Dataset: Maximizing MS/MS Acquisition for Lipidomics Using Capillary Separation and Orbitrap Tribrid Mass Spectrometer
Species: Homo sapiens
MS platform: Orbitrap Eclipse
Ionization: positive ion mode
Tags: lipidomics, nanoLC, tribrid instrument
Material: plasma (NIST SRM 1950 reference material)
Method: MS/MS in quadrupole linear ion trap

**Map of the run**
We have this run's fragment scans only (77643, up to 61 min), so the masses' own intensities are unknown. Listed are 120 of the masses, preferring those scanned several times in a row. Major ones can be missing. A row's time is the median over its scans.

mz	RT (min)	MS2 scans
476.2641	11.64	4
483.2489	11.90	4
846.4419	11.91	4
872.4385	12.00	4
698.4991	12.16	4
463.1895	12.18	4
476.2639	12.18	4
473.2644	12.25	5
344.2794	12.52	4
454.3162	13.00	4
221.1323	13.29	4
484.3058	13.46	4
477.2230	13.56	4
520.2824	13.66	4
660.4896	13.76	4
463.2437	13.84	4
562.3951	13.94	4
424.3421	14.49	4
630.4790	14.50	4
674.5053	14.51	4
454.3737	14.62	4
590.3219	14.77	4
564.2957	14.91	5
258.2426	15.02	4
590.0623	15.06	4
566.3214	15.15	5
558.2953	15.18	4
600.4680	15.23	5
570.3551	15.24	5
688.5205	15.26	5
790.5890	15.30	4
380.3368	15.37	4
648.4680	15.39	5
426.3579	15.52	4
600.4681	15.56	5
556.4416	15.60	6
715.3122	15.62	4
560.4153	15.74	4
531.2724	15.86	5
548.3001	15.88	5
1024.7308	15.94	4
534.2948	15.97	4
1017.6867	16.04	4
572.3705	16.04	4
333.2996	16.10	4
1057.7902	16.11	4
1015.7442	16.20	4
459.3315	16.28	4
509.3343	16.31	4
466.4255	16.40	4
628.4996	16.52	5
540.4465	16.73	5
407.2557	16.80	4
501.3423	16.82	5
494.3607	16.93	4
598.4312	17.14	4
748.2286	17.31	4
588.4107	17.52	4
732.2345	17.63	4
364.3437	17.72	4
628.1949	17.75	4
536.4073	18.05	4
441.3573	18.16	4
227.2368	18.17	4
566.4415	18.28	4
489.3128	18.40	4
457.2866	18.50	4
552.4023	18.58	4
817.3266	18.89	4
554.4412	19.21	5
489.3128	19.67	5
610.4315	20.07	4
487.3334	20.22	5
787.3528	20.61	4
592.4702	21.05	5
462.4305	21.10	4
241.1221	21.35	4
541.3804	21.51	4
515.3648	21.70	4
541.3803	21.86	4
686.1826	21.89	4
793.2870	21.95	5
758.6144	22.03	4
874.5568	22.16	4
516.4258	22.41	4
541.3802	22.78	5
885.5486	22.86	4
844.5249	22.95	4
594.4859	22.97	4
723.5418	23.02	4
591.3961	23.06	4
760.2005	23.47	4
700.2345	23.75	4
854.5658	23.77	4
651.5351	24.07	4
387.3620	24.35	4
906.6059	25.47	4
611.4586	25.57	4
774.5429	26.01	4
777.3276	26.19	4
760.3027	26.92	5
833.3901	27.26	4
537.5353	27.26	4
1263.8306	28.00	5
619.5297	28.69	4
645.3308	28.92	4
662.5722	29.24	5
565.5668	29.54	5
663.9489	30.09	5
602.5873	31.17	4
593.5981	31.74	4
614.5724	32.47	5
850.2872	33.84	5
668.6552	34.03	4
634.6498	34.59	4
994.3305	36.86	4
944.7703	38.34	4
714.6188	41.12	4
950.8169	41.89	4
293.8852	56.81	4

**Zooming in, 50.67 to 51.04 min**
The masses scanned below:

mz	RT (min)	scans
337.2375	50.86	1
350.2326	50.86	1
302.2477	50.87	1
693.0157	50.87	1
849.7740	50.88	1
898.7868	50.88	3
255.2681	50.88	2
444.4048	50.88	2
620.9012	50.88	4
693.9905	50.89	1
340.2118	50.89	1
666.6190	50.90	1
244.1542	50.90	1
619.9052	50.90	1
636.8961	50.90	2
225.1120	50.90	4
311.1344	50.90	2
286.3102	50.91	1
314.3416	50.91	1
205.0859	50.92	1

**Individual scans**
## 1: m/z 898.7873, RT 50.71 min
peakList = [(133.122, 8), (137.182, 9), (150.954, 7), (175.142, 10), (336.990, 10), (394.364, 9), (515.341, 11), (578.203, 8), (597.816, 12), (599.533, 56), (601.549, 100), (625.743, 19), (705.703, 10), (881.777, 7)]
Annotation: Ion formula probably C57H104NO6+. Some main peaks are unassigned, so the spectrum may be mixed.

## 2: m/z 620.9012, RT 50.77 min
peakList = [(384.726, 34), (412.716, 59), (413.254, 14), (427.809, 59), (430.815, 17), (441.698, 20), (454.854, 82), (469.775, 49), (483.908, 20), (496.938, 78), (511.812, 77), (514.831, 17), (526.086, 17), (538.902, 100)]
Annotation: Reads as inorganic or metal-containing ion.

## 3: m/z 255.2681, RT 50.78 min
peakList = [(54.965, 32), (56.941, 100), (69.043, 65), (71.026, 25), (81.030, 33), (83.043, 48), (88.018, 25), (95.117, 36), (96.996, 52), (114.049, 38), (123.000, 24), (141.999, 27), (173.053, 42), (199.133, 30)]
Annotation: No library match. No formula scored well.

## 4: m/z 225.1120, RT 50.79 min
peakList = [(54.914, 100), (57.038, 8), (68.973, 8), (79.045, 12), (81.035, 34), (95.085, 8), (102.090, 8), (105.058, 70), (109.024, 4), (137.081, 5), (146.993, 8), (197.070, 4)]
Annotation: The ion is C12H17O4+. This scan alone may not settle the call. Some main peaks are unassigned, so the spectrum may be mixed.

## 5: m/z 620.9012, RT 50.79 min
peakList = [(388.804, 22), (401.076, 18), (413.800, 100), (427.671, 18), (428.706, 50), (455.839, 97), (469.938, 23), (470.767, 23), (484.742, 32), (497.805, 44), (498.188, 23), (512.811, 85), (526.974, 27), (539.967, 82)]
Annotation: Reads as inorganic or metal-containing ion.

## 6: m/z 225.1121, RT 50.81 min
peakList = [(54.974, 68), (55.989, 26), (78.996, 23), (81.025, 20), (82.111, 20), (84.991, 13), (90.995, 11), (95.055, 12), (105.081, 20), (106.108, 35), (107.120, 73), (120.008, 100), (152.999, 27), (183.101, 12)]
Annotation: The ion is C12H17O4+. This scan alone may not settle the call. Some main peaks are unassigned, so the spectrum may be mixed.

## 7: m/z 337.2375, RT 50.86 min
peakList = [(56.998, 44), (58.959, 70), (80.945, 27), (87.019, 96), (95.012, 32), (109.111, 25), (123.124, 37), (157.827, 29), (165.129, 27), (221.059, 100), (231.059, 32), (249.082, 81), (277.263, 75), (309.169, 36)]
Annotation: Ion formula probably C20H33O4+. Some main peaks are unassigned, so the spectrum may be mixed.

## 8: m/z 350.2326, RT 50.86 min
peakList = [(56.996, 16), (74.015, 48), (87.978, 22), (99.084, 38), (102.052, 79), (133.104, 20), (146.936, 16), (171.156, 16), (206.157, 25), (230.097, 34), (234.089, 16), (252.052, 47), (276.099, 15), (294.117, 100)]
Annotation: Ion C20H32NO4+, likely [M+H]+ of C20H31NO4; structure open. Some main peaks are unassigned, so the spectrum may be mixed.

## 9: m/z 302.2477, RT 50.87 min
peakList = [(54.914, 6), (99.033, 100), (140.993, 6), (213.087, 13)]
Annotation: Ion formula probably C20H32NO+. Some main peaks are unassigned, so the spectrum may be mixed.

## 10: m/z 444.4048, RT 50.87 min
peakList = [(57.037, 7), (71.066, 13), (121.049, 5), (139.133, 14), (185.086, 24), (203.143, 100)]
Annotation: Ion formula probably C26H54NO4+.
Annotated peaks: 203.143 = C14H19O+ | 121.049 = C4H9O4+

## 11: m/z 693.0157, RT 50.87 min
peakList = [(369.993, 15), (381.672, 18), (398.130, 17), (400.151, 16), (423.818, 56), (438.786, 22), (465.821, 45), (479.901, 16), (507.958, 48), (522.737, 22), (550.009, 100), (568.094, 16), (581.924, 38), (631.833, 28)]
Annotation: Reads as inorganic or metal-containing ion.

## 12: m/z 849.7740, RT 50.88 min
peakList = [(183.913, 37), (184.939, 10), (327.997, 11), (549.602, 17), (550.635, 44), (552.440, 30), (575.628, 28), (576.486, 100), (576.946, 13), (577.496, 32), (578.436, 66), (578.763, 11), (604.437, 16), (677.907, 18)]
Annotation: Ion formula probably C53H102NO6+. The selected precursor is its M+1 isotope peak.

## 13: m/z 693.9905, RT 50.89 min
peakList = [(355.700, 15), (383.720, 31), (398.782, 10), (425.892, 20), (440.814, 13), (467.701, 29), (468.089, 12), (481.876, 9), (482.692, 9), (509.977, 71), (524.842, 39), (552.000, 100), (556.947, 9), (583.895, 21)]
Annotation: Reads as inorganic or metal-containing ion.

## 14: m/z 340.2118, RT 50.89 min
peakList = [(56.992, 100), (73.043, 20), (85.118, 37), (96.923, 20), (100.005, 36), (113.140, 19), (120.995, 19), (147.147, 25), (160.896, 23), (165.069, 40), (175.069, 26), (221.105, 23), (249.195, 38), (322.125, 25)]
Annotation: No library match. No formula scored well.

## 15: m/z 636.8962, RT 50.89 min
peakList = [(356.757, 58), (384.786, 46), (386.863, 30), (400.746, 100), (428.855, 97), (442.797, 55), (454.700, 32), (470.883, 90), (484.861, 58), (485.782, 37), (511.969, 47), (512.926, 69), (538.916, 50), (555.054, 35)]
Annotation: Reads as inorganic or metal-containing ion.

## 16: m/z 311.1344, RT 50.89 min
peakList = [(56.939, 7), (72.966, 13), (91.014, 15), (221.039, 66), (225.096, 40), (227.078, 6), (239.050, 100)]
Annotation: Reads as siloxane background ion. This scan alone may not settle the call.

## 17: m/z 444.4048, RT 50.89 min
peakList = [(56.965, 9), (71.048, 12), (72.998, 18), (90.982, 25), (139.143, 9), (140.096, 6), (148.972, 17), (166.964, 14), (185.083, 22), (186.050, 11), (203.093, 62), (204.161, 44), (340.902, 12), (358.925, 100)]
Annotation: Ion formula probably C26H54NO4+. Some main peaks are unassigned, so the spectrum may be mixed.

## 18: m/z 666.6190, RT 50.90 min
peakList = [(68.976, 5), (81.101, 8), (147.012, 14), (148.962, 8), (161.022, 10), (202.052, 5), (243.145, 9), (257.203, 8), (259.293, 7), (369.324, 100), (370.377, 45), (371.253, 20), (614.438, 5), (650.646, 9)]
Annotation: The ion is C45H80NO2+. This scan alone may not settle the call. Some main peaks are unassigned, so the spectrum may be mixed.

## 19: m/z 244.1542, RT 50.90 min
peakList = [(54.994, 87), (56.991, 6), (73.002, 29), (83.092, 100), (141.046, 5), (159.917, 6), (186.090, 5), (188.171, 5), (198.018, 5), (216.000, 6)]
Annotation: Ion formula probably C12H22NO4+. Some main peaks are unassigned, so the spectrum may be mixed.

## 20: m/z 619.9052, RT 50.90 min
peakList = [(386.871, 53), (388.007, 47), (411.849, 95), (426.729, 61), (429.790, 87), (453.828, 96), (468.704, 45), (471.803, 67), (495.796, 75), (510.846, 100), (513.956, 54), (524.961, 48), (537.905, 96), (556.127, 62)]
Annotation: Reads as inorganic or metal-containing ion.

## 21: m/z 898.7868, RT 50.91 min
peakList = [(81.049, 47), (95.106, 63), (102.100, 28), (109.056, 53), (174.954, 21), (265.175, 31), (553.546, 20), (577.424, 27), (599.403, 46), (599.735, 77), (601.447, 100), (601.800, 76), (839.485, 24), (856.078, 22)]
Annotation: Ion formula probably C57H104NO6+. Some main peaks are unassigned, so the spectrum may be mixed.

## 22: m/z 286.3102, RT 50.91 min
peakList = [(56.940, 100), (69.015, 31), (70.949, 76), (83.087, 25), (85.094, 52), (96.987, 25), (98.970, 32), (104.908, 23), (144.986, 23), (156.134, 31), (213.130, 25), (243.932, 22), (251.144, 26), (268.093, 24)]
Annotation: Ion formula probably C18H40NO+. Some main peaks are unassigned, so the spectrum may be mixed.

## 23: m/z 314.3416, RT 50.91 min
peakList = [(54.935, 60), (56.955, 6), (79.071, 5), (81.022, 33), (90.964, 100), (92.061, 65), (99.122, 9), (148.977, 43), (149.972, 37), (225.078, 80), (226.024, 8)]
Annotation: Ion formula probably C20H44NO+. Some main peaks are unassigned, so the spectrum may be mixed.

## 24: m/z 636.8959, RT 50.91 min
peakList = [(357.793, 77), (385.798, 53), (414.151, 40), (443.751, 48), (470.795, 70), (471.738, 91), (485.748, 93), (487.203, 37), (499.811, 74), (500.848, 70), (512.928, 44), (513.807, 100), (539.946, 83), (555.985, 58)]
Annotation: Reads as inorganic or metal-containing ion.

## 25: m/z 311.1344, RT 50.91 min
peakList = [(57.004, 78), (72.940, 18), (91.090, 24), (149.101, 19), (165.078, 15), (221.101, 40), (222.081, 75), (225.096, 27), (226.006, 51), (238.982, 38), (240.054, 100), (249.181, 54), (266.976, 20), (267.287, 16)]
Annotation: Reads as siloxane background ion. This scan alone may not settle the call.

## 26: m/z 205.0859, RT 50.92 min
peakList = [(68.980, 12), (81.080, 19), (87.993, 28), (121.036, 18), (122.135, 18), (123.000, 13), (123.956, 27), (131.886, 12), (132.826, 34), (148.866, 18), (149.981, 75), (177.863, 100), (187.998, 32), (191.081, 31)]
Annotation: Ion formula probably C12H13O3+. Some main peaks are unassigned, so the spectrum may be mixed.

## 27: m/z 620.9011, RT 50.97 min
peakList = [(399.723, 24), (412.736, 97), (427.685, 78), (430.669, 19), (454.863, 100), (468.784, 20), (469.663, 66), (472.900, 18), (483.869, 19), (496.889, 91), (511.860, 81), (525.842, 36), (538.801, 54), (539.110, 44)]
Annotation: Reads as inorganic or metal-containing ion.

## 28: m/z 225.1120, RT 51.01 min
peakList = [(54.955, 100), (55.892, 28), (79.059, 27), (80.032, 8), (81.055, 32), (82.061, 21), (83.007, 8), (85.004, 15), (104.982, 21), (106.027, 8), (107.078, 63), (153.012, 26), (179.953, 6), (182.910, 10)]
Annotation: The ion is C12H17O4+. This scan alone may not settle the call. Some main peaks are unassigned, so the spectrum may be mixed.

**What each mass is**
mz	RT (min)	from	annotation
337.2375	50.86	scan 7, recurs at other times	tentatively C20H33O4+ (the spectrum may be mixed) (perhaps background, or a peak's tail)
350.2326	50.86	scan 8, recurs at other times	probably C20H31NO4 [M+H]+ (the spectrum may be mixed) (perhaps background, or a peak's tail)
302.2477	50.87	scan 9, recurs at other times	tentatively C20H32NO+ (the spectrum may be mixed) (perhaps background, or a peak's tail)
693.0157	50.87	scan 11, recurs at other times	probably an inorganic or metal-containing ion (perhaps background, or a peak's tail)
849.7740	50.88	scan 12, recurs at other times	perhaps an isotope peak of C53H102NO6+ (perhaps background, or a peak's tail)
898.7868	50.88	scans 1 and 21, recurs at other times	tentatively C57H104NO6+ (the spectrum may be mixed) (perhaps background, or a peak's tail)
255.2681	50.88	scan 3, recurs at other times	no label (perhaps background, or a peak's tail)
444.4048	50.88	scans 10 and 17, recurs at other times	tentatively C26H54NO4+ (perhaps background, or a peak's tail)
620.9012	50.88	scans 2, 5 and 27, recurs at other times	probably an inorganic or metal-containing ion (perhaps background, or a peak's tail)
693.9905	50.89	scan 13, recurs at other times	probably an inorganic or metal-containing ion (perhaps background, or a peak's tail)
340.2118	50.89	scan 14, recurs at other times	no label (perhaps background, or a peak's tail)
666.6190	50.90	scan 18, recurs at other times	probably C45H80NO2+ (the spectrum may be mixed) (perhaps background, or a peak's tail)
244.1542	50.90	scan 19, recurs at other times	tentatively C12H22NO4+ (the spectrum may be mixed) (perhaps background, or a peak's tail)
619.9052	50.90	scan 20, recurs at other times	probably an inorganic or metal-containing ion (perhaps background, or a peak's tail)
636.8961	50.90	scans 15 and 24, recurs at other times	probably an inorganic or metal-containing ion (perhaps background, or a peak's tail)
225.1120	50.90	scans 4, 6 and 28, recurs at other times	probably C12H17O4+ (the spectrum may be mixed) (perhaps background, or a peak's tail)
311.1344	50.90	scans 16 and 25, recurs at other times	probably a siloxane background ion (perhaps background, or a peak's tail)
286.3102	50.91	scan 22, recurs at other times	tentatively C18H40NO+ (the spectrum may be mixed) (perhaps background, or a peak's tail)
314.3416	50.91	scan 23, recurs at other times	tentatively C20H44NO+ (the spectrum may be mixed) (perhaps background, or a peak's tail)
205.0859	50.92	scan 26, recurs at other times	tentatively C12H13O3+ (the spectrum may be mixed) (perhaps background, or a peak's tail)